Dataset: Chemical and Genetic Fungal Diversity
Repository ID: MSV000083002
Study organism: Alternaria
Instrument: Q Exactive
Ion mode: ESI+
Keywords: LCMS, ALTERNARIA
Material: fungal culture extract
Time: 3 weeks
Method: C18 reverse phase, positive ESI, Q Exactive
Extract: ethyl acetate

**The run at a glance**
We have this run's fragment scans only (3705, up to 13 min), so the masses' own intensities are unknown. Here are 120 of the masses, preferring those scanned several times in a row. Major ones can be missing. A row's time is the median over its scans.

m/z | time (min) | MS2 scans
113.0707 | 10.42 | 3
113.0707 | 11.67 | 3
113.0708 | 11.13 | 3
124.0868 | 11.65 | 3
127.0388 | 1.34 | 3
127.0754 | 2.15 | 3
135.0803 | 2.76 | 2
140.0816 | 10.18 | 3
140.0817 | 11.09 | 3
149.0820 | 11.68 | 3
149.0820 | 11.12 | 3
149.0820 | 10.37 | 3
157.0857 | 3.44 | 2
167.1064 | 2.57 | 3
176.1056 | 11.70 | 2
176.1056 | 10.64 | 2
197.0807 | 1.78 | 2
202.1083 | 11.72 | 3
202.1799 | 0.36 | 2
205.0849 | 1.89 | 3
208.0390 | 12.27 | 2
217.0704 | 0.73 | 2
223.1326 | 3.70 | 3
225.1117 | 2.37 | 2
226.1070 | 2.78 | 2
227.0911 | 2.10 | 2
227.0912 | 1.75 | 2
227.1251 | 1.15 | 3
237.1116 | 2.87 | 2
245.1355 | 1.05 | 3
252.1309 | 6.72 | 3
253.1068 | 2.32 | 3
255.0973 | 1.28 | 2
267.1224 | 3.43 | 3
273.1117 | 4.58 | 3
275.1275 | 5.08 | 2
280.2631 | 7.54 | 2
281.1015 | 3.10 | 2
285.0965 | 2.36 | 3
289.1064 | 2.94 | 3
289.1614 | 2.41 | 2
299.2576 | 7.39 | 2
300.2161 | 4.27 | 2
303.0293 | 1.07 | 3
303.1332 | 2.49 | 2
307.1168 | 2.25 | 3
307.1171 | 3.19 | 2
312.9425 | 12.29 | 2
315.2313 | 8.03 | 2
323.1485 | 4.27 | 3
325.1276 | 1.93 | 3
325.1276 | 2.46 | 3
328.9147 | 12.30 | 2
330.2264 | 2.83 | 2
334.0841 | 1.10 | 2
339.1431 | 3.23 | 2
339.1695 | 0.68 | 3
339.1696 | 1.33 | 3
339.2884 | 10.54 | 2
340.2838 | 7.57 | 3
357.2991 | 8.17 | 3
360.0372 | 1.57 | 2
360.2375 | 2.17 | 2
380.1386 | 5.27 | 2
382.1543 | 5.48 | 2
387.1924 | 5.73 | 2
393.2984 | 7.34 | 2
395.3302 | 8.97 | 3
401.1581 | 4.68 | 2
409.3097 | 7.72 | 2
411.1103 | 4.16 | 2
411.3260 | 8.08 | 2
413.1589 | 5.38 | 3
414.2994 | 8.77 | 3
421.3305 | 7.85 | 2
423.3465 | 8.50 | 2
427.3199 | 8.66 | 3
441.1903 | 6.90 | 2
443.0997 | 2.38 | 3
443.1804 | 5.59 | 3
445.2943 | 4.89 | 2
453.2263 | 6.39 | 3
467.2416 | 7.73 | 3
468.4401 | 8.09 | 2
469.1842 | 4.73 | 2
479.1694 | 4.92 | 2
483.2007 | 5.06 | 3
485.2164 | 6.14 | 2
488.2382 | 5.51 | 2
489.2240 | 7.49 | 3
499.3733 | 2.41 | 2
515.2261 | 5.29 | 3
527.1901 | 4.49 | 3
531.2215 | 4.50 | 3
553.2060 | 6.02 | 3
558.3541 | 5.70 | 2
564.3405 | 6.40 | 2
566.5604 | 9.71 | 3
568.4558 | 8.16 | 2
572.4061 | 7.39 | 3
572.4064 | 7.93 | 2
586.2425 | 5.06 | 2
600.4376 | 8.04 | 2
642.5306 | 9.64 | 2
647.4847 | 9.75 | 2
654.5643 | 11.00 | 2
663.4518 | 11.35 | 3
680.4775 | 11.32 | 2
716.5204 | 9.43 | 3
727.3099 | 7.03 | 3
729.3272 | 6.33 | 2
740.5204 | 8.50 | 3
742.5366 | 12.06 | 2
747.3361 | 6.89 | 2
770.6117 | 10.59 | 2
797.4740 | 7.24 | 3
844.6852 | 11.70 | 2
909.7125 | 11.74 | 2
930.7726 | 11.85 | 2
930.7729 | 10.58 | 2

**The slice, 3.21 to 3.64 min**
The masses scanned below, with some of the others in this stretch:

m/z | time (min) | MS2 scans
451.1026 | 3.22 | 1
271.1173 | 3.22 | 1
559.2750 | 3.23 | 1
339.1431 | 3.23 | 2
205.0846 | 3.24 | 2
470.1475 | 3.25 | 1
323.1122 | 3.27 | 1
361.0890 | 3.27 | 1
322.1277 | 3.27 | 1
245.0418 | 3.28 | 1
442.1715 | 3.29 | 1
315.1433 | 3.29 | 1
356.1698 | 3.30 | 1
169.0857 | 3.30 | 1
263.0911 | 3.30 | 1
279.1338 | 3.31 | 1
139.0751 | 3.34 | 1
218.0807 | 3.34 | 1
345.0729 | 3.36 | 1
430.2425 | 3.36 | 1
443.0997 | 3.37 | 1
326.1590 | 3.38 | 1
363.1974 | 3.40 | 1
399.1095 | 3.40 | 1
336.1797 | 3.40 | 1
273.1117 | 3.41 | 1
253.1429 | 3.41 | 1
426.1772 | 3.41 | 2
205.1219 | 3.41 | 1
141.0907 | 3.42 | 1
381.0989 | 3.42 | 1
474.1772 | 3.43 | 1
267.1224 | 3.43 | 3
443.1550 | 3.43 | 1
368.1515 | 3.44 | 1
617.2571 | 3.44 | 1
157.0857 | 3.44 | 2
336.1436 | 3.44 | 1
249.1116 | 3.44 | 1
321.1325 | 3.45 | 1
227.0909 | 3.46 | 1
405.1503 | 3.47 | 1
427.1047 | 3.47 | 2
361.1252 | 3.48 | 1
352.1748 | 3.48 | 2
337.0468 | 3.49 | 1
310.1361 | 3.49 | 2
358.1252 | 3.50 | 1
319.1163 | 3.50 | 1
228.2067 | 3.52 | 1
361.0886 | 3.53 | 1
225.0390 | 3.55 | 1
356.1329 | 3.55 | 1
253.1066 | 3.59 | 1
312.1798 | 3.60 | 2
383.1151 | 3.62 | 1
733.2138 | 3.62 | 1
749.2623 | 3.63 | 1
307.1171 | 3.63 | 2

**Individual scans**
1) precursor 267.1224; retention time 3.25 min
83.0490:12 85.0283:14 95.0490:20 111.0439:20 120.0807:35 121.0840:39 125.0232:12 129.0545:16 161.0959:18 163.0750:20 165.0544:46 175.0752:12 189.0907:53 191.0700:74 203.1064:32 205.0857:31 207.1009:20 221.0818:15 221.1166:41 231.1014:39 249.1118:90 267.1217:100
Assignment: Level 4: C14H19O5+.
Fragment ions:
  83.0490: C5H7O+
  85.0283: C4H5O2+
  95.0490: C6H7O+
  111.0439: C6H7O2+
  125.0232: C6H5O3+
  129.0545: C6H9O3+
  161.0959: C11H13O+
  163.0750: C10H11O2+
  165.0544: C9H9O3+
  175.0752: C11H11O2+
  189.0907: C12H13O2+
  191.0700: C11H11O3+
  203.1064: C13H15O2+
  205.0857: C12H13O3+
  207.1009: C12H15O3+
  221.1166: C13H17O3+
  231.1014: C14H15O3+
  249.1118: C14H17O4+
  267.1217: precursor

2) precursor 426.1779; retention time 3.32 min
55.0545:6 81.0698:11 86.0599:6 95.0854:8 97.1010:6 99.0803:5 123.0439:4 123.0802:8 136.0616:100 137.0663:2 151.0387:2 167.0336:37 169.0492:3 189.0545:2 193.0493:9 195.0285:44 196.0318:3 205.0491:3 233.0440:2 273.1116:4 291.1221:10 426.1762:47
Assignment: Likely formula C21H23N5O5 ([M+H]+, ion C21H24N5O5+).
Ranked candidates for C21H23N5O5 [M+H]+:
  17% CC1CCCC(n2cnc3c(N)ncnc32)CC(=O)c2c(O)cc(O)cc2CC(=O)O1 (in silico)
  83% something else
Fragment ions:
  55.0545: C4H7+
  81.0698: C6H9+
  86.0599: C4H8NO+
  95.0854: C7H11+
  97.1010: C7H13+
  99.0803: C6H11O+
  123.0802: C8H11O+
  136.0616: C5H6N5+
  167.0336: C8H7O4+
  193.0493: C10H9O4+
  195.0285: C9H7O5+
  291.1221: C16H19O5+
  426.1762: precursor

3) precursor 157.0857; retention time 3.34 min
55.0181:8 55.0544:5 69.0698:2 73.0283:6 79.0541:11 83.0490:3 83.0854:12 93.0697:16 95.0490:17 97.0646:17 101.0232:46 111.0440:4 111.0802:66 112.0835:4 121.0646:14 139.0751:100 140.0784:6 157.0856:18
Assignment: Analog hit: Terrein | CC=CC1=CC(=O)C(O)C1O | [M+H]+ | delta +2.0157 | +H2. Ion C8H13O3+, neutral C8H12O3. Reads as two more hydrogens (a reduced form). The formula is firmer than the structure.
Fragment ions:
  79.0541: C6H7+
  83.0854: C6H11+
  93.0697: C7H9+
  95.0490: C6H7O+
  97.0646: C6H9O+
  111.0440: C6H7O2+
  111.0802: C7H11O+
  121.0646: C8H9O+
  139.0751: C8H11O2+
  157.0856: precursor

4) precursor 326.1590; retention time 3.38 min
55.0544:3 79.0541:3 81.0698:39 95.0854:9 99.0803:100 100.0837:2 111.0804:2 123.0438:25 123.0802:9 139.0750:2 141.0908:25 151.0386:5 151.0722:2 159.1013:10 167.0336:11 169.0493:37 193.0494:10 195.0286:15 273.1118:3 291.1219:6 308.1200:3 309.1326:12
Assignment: Tentatively 11-Hydroxycurvularin, CC1CCCC(O)CC(=O)c2c(O)cc(O)cc2CC(=O)O1 (C16H20O6, [M+NH4]+).
Ranked candidates for C16H20O6 [M+NH4]+:
  51% 11-Hydroxycurvularin, CC1CCCC(O)CC(=O)c2c(O)cc(O)cc2CC(=O)O1
  4% Sumalactone A, CC(O)CC1CCCC(=O)c2c(O)cc(O)cc2CC(=O)O1
  3% Curvulone C, CC1CCCC(CC(=O)c2c(O)cc(O)cc2CC(=O)O)O1
  42% something else
Fragment ions:
  81.0698: C6H9+
  95.0854: C7H11+
  99.0803: C6H11O+
  123.0438: C7H7O2+
  123.0802: C8H11O+
  141.0908: C8H13O2+
  151.0386: C8H7O3+
  159.1013: C8H15O3+
  167.0336: C8H7O4+
  169.0493: C8H9O4+
  193.0494: C10H9O4+
  195.0286: C9H7O5+
  291.1219: C16H19O5+
  309.1326: C16H21O6+

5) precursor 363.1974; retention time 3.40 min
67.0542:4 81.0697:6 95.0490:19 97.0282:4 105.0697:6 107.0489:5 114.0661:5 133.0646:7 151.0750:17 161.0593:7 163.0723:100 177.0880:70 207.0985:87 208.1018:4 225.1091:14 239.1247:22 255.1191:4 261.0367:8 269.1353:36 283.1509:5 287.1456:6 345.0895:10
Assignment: Likely formula C13H26N6O6 ([M+H]+, ion C13H27N6O6+). Likely class: Organonitrogen compounds.
Ranked candidates for C13H26N6O6 [M+H]+:
  46% COCN(CO)c1nc(N(CO)COC)nc(N(COC)COC)n1
  23% COCN(COC)c1nc(N(CO)CO)nc(N(COC)COC)n1
  31% something else
Fragment ions:
  81.0697: C6H9+
  95.0490: C6H7O+
  105.0697: C8H9+
  107.0489: C7H7O+
  114.0661: C4H8N3O+
  133.0646: C9H9O+
  151.0750: C9H11O2+
  163.0723: C6H7N6+
  177.0880: C7H9N6+
  269.1353: C10H17N6O3+
  283.1509: C11H19N6O3+
  287.1456: C10H19N6O4+

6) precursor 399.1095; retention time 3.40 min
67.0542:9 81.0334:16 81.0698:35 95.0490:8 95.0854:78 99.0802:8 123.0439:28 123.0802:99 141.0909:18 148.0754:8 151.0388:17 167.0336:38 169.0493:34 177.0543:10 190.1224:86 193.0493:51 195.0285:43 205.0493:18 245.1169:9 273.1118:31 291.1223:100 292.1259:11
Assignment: Likely formula C18H22O8S ([M+H]+, ion C18H23O8S+). Likely class: Macrolides and analogues.
Ranked candidates for C18H22O8S [M+H]+:
  11% CC1CCCC(S(=O)CC(=O)O)CC(=O)c2c(O)cc(O)cc2CC(=O)O1 (in silico)
  4% CC1CCCC(SC(O)C(=O)O)CC(=O)c2c(O)cc(O)cc2CC(=O)O1 (in silico)
  85% something else
Fragment ions:
  67.0542: C5H7+
  81.0334: C5H5O+
  81.0698: C6H9+
  95.0490: C6H7O+
  95.0854: C7H11+
  99.0802: C6H11O+
  123.0439: C7H7O2+
  123.0802: C8H11O+
  141.0909: C8H13O2+
  151.0388: C8H7O3+
  167.0336: C8H7O4+
  169.0493: C8H9O4+
  177.0543: C10H9O3+
  193.0493: C10H9O4+
  195.0285: C9H7O5+
  205.0493: C11H9O4+
  245.1169: C15H17O3+
  273.1118: C16H17O4+
  291.1223: C16H19O5+

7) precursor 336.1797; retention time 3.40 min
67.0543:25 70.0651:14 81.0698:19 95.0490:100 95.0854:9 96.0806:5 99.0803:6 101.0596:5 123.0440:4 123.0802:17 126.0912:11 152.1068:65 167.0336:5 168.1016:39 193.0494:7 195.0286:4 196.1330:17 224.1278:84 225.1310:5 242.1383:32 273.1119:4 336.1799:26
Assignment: Likely formula C18H25NO5 ([M+H]+, ion C18H26NO5+).
Fragment ions:
  67.0543: C5H7+
  70.0651: C4H8N+
  81.0698: C6H9+
  95.0490: C6H7O+
  95.0854: C7H11+
  96.0806: C6H10N+
  99.0803: C6H11O+
  101.0596: C5H9O2+
  123.0440: C7H7O2+
  123.0802: C8H11O+
  126.0912: C7H12NO+
  152.1068: C9H14NO+
  167.0336: C8H7O4+
  168.1016: C9H14NO2+
  193.0494: C10H9O4+
  195.0286: C9H7O5+
  196.1330: C11H18NO2+
  224.1278: C12H18NO3+
  242.1383: C12H20NO4+
  273.1119: C16H17O4+
  336.1799: precursor

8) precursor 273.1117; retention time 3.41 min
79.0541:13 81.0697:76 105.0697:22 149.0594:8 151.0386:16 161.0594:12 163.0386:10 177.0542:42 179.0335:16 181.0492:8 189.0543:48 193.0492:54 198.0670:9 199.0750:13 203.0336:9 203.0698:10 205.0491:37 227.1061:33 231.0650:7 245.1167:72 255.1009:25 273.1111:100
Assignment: The ion is C16H17O4+.
Fragment ions:
  79.0541: C6H7+
  81.0697: C6H9+
  105.0697: C8H9+
  149.0594: C9H9O2+
  151.0386: C8H7O3+
  161.0594: C10H9O2+
  163.0386: C9H7O3+
  177.0542: C10H9O3+
  179.0335: C9H7O4+
  181.0492: C9H9O4+
  189.0543: C11H9O3+
  193.0492: C10H9O4+
  198.0670: C13H10O2+•
  199.0750: C13H11O2+
  203.0336: C11H7O4+
  203.0698: C12H11O3+
  205.0491: C11H9O4+
  227.1061: C15H15O2+
  231.0650: C13H11O4+
  245.1167: C15H17O3+
  255.1009: C16H15O3+
  273.1111: precursor

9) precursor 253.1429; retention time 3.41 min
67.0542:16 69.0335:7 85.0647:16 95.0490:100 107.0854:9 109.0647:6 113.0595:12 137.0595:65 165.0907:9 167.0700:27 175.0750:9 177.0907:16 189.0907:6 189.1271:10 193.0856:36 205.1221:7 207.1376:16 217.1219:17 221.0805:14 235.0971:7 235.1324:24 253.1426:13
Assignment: Likely formula C14H20O4 ([M+H]+, ion C14H21O4+).
Fragment ions:
  67.0542: C5H7+
  69.0335: C4H5O+
  85.0647: C5H9O+
  95.0490: C6H7O+
  107.0854: C8H11+
  109.0647: C7H9O+
  113.0595: C6H9O2+
  137.0595: C8H9O2+
  165.0907: C10H13O2+
  167.0700: C9H11O3+
  175.0750: C11H11O2+
  177.0907: C11H13O2+
  189.0907: C12H13O2+
  189.1271: C13H17O+
  193.0856: C11H13O3+
  205.1221: C13H17O2+
  207.1376: C13H19O2+
  217.1219: C14H17O2+
  235.1324: C14H19O3+
  253.1426: precursor

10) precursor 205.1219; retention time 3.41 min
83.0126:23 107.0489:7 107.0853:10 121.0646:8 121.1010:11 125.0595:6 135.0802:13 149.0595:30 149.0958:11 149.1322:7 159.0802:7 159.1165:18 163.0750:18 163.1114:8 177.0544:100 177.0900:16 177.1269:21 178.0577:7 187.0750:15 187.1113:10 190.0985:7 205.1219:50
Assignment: The ion is C13H17O2+.
Fragment ions:
  83.0126: C4H3O2+
  107.0489: C7H7O+
  107.0853: C8H11+
  121.0646: C8H9O+
  121.1010: C9H13+
  125.0595: C7H9O2+
  135.0802: C9H11O+
  149.0595: C9H9O2+
  149.0958: C10H13O+
  149.1322: C11H17+
  159.0802: C11H11O+
  159.1165: C12H15+
  163.0750: C10H11O2+
  163.1114: C11H15O+
  177.0900: C11H13O2+
  177.1269: C12H17O+
  187.1113: C13H15O+
  205.1219: precursor

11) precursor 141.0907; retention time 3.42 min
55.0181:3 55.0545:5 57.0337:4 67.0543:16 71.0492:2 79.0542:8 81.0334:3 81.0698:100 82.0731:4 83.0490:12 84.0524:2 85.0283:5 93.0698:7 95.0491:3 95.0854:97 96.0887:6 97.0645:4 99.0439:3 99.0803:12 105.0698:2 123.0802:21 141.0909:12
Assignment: The ion is C8H13O2+.
Fragment ions:
  55.0545: C4H7+
  57.0337: C3H5O+
  67.0543: C5H7+
  79.0542: C6H7+
  81.0698: C6H9+
  83.0490: C5H7O+
  85.0283: C4H5O2+
  93.0698: C7H9+
  95.0854: C7H11+
  97.0645: C6H9O+
  99.0803: C6H11O+
  123.0802: C8H11O+
  141.0909: precursor

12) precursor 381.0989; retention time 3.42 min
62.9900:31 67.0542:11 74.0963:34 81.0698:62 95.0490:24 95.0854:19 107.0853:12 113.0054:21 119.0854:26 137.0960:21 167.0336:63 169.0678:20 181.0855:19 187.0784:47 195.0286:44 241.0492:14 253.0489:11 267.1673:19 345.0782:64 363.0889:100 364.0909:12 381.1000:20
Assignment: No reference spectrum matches. Tentative formulas, best first: C13H22ClN4O5S+ 0.09. Neutral losses: H2O to 363.0889, 2 H2O to 345.0782. Small ions: 137.0960 C9H13O+, 119.0854 C9H11+, 107.0853 C8H11+, 95.0854 C7H11+, 95.0490 C6H7O+, 81.0698 C6H9+, 74.0963 C4H12N+, 67.0542 C5H7+.

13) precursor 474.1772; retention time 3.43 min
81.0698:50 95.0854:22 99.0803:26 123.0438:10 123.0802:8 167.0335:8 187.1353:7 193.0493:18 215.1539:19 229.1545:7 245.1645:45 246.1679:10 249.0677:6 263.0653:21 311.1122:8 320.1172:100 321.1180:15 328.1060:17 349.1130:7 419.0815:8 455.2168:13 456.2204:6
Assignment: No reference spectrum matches. Formula: undetermined. Small ions: 123.0802 C8H11O+, 123.0438 C7H7O2+, 99.0803 C6H11O+, 95.0854 C7H11+, 81.0698 C6H9+.

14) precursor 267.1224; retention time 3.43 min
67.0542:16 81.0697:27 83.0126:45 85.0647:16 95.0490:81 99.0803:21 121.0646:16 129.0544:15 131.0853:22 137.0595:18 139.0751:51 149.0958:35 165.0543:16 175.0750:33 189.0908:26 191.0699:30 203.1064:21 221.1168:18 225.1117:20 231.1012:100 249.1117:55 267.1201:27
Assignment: The ion is C14H19O5+.
Fragment ions:
  67.0542: C5H7+
  81.0697: C6H9+
  83.0126: C4H3O2+
  85.0647: C5H9O+
  95.0490: C6H7O+
  99.0803: C6H11O+
  121.0646: C8H9O+
  129.0544: C6H9O3+
  131.0853: C10H11+
  137.0595: C8H9O2+
  139.0751: C8H11O2+
  149.0958: C10H13O+
  165.0543: C9H9O3+
  175.0750: C11H11O2+
  189.0908: C12H13O2+
  191.0699: C11H11O3+
  203.1064: C13H15O2+
  221.1168: C13H17O3+
  225.1117: C12H17O4+
  231.1012: C14H15O3+
  249.1117: C14H17O4+
  267.1201: precursor

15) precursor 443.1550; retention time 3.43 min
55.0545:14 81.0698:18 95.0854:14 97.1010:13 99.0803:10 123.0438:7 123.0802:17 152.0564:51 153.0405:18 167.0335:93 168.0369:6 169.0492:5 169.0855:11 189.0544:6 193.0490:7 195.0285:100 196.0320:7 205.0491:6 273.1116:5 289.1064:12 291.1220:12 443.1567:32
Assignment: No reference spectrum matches. Formula: undetermined. Small ions: 169.0492 C8H9O4+, 123.0802 C8H11O+, 123.0438 C7H7O2+, 99.0803 C6H11O+, 97.1010 C7H13+, 95.0854 C7H11+, 81.0698 C6H9+, 55.0545 C4H7+.

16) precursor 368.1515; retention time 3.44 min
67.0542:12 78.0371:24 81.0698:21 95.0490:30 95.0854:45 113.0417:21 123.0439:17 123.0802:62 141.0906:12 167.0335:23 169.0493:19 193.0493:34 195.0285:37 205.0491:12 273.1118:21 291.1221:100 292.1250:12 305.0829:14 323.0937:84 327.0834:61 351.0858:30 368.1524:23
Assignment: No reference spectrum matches. Tentative formulas, best first: C18H26NO5S+ 0.52. If right, neutral C18H25NO5S, [M+H]+. If C18H26NO5S+: fragment formulas: 323.0937 C16H19O5S+, 305.0829 C16H17O4S+, 291.1221 C16H19O5+, 273.1118 C16H17O4+, 205.0491 C11H9O4+, 195.0285 C9H7O5+, 193.0493 C10H9O4+, 169.0493 C8H9O4+, 167.0335 C8H7O4+, 141.0906 C8H13O2+, 123.0802 C8H11O+, 123.0439 C7H7O2+, 113.0417 C6H9S+, 95.0854 C7H11+, 95.0490 C6H7O+, 81.0698 C6H9+, 78.0371 C2H8NS+, 67.0542 C5H7+. Neutral losses: C2H7N to 323.0937.

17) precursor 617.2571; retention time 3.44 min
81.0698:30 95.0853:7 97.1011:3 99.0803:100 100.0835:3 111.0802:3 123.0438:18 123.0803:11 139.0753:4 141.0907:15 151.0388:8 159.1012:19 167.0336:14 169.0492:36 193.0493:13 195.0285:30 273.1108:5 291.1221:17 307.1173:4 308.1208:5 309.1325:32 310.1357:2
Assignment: Comes out with scan 4, and the two masses fit one molecule, C16H20O6, as [M+NH4]+ there and [2M+H]+ here. The ion is then C32H41O12+.
Fragment ions:
  81.0698: C6H9+
  95.0853: C7H11+
  99.0803: C6H11O+
  123.0438: C7H7O2+
  123.0803: C8H11O+
  141.0907: C8H13O2+
  151.0388: C8H7O3+
  159.1012: C8H15O3+
  167.0336: C8H7O4+
  169.0492: C8H9O4+
  193.0493: C10H9O4+
  195.0285: C9H7O5+
  273.1108: C16H17O4+
  291.1221: C16H19O5+
  307.1173: C16H19O6+
  309.1325: C16H21O6+

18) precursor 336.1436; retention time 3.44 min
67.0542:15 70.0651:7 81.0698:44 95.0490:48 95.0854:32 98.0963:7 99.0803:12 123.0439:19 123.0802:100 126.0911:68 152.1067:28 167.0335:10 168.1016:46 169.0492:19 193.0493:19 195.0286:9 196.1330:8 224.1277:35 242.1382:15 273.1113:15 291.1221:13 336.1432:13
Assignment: The ion is C17H22NO6+.
Fragment ions:
  67.0542: C5H7+
  70.0651: C4H8N+
  81.0698: C6H9+
  95.0490: C6H7O+
  95.0854: C7H11+
  98.0963: C6H12N+
  99.0803: C6H11O+
  123.0439: C7H7O2+
  123.0802: C8H11O+
  126.0911: C7H12NO+
  152.1067: C9H14NO+
  167.0335: C8H7O4+
  168.1016: C9H14NO2+
  169.0492: C8H9O4+
  193.0493: C10H9O4+
  195.0286: C9H7O5+
  196.1330: C11H18NO2+
  224.1277: C12H18NO3+
  273.1113: C16H17O4+
  291.1221: C16H19O5+
  336.1432: precursor

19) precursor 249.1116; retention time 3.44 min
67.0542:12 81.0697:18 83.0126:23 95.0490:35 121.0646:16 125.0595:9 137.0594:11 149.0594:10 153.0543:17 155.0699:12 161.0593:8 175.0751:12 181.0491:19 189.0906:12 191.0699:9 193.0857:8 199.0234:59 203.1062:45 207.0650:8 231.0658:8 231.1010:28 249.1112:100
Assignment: Likely formula C14H16O4 ([M+H]+, ion C14H17O4+).
Fragment ions:
  67.0542: C5H7+
  81.0697: C6H9+
  83.0126: C4H3O2+
  95.0490: C6H7O+
  121.0646: C8H9O+
  125.0595: C7H9O2+
  137.0594: C8H9O2+
  149.0594: C9H9O2+
  153.0543: C8H9O3+
  155.0699: C8H11O3+
  161.0593: C10H9O2+
  175.0751: C11H11O2+
  181.0491: C9H9O4+
  189.0906: C12H13O2+
  191.0699: C11H11O3+
  193.0857: C11H13O3+
  203.1062: C13H15O2+
  207.0650: C11H11O4+
  231.1010: C14H15O3+
  249.1112: precursor

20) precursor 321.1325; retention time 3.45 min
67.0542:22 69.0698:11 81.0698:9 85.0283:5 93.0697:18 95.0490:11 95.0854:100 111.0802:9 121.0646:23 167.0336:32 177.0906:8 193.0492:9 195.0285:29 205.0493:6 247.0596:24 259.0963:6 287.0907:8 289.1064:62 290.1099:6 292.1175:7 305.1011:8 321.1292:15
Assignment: Likely formula C17H20O6 ([M+H]+, ion C17H21O6+).
Fragment ions:
  67.0542: C5H7+
  69.0698: C5H9+
  81.0698: C6H9+
  85.0283: C4H5O2+
  93.0697: C7H9+
  95.0490: C6H7O+
  95.0854: C7H11+
  111.0802: C7H11O+
  121.0646: C8H9O+
  167.0336: C8H7O4+
  177.0906: C11H13O2+
  193.0492: C10H9O4+
  195.0285: C9H7O5+
  205.0493: C11H9O4+
  247.0596: C13H11O5+
  259.0963: C15H15O4+
  287.0907: C16H15O5+
  289.1064: C16H17O5+
  305.1011: C16H17O6+
  321.1292: precursor

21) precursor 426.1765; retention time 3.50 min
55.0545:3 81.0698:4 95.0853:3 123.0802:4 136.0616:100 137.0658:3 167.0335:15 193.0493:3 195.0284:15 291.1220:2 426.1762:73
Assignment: Likely formula C21H23N5O5 ([M+H]+, ion C21H24N5O5+).
Ranked candidates for C21H23N5O5 [M+H]+:
  17% CC1CCCC(n2cnc3c(N)ncnc32)CC(=O)c2c(O)cc(O)cc2CC(=O)O1 (in silico)
  83% something else
Fragment ions:
  81.0698: C6H9+
  136.0616: C5H6N5+
  167.0335: C8H7O4+
  195.0284: C9H7O5+
  426.1762: precursor

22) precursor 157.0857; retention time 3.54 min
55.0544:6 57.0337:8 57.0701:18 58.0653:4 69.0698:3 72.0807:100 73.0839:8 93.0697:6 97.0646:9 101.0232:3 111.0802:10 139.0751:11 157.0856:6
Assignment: Likely formula C8H12O3 ([M+H]+, ion C8H13O3+). Some main peaks are unassigned, so the spectrum may be mixed.

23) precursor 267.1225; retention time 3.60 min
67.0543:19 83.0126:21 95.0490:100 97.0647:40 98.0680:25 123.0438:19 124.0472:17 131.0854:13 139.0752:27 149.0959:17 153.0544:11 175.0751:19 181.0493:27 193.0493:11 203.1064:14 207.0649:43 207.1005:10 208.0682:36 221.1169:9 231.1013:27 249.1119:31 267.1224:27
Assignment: The ion is C14H19O5+.
Fragment ions:
  67.0543: C5H7+
  83.0126: C4H3O2+
  95.0490: C6H7O+
  97.0647: C6H9O+
  123.0438: C7H7O2+
  131.0854: C10H11+
  139.0752: C8H11O2+
  149.0959: C10H13O+
  153.0544: C8H9O3+
  175.0751: C11H11O2+
  181.0493: C9H9O4+
  193.0493: C10H9O4+
  203.1064: C13H15O2+
  207.0649: C11H11O4+
  207.1005: C12H15O3+
  221.1169: C13H17O3+
  231.1013: C14H15O3+
  249.1119: C14H17O4+
  267.1224: precursor

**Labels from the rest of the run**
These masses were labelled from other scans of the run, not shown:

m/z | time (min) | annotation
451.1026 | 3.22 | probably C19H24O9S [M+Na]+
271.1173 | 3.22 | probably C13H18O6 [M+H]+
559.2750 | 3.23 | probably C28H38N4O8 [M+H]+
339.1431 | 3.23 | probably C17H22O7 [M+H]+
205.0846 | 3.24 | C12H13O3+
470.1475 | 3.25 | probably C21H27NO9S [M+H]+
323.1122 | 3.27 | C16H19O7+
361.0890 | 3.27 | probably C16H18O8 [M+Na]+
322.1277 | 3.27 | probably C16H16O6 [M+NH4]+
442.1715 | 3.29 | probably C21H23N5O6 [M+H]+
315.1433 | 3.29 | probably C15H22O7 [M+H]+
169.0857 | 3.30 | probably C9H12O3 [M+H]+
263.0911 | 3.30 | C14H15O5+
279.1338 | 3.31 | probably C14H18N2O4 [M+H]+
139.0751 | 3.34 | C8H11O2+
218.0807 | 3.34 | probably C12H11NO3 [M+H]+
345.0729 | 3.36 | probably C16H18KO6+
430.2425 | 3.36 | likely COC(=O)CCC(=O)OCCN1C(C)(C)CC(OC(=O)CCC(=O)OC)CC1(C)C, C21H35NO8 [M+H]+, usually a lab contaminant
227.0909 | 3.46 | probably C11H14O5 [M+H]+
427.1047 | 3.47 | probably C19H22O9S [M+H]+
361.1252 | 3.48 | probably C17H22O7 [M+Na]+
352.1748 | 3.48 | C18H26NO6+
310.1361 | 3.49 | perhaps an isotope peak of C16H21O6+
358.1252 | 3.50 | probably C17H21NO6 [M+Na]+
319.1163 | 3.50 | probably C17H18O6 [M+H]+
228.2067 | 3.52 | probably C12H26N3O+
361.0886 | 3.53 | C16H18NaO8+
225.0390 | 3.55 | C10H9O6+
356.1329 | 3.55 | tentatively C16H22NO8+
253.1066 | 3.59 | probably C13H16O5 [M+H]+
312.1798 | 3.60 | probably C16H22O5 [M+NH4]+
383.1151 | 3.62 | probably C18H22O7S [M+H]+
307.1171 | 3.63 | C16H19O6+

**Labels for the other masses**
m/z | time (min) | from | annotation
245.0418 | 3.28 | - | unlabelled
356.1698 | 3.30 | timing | probably [M+NH4]+ of the molecule that gives 339.1431 (C17H22O7)
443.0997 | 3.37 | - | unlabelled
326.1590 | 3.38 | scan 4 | tentatively 11-Hydroxycurvularin, C16H20O6 [M+NH4]+
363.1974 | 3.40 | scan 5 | probably C13H26N6O6 [M+H]+
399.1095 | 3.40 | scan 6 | probably C18H22O8S [M+H]+
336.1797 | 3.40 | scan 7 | probably C18H25NO5 [M+H]+
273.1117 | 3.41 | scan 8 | C16H17O4+
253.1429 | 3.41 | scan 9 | probably C14H20O4 [M+H]+
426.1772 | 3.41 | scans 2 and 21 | probably C21H23N5O5 [M+H]+
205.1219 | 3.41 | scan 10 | C13H17O2+
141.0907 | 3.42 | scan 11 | C8H13O2+
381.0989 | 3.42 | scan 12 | unlabelled
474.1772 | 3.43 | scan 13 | unlabelled
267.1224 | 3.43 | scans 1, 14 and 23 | C14H19O5+
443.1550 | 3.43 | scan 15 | unlabelled
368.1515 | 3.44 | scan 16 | unlabelled
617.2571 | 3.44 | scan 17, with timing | probably [2M+H]+ of the molecule that gives 326.1590 (tentatively 11-Hydroxycurvularin)
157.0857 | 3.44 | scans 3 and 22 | probably C8H12O3 [M+H]+
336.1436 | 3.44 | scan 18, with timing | probably [M+NH4]+ of the molecule that gives 319.1163 (C17H18O6)
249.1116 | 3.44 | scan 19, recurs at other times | probably C14H16O4 [M+H]+ (perhaps background, or a peak's tail)
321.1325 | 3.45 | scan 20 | probably C17H20O6 [M+H]+
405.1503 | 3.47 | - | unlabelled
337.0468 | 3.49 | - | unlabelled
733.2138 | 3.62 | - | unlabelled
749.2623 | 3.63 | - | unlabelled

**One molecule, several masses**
- At 3.23 min, 2 masses probably come from one molecule, C17H22O7: 339.1431 [M+H]+ and 356.1698 [M+NH4]+.
- At 3.38 min, 2 masses probably come from one molecule, tentatively 11-Hydroxycurvularin (C16H20O6): 326.1590 [M+NH4]+ and 617.2571 [2M+H]+.
- At 3.50 min, 2 masses probably come from one molecule, C17H18O6: 319.1163 [M+H]+ and 336.1436 [M+NH4]+.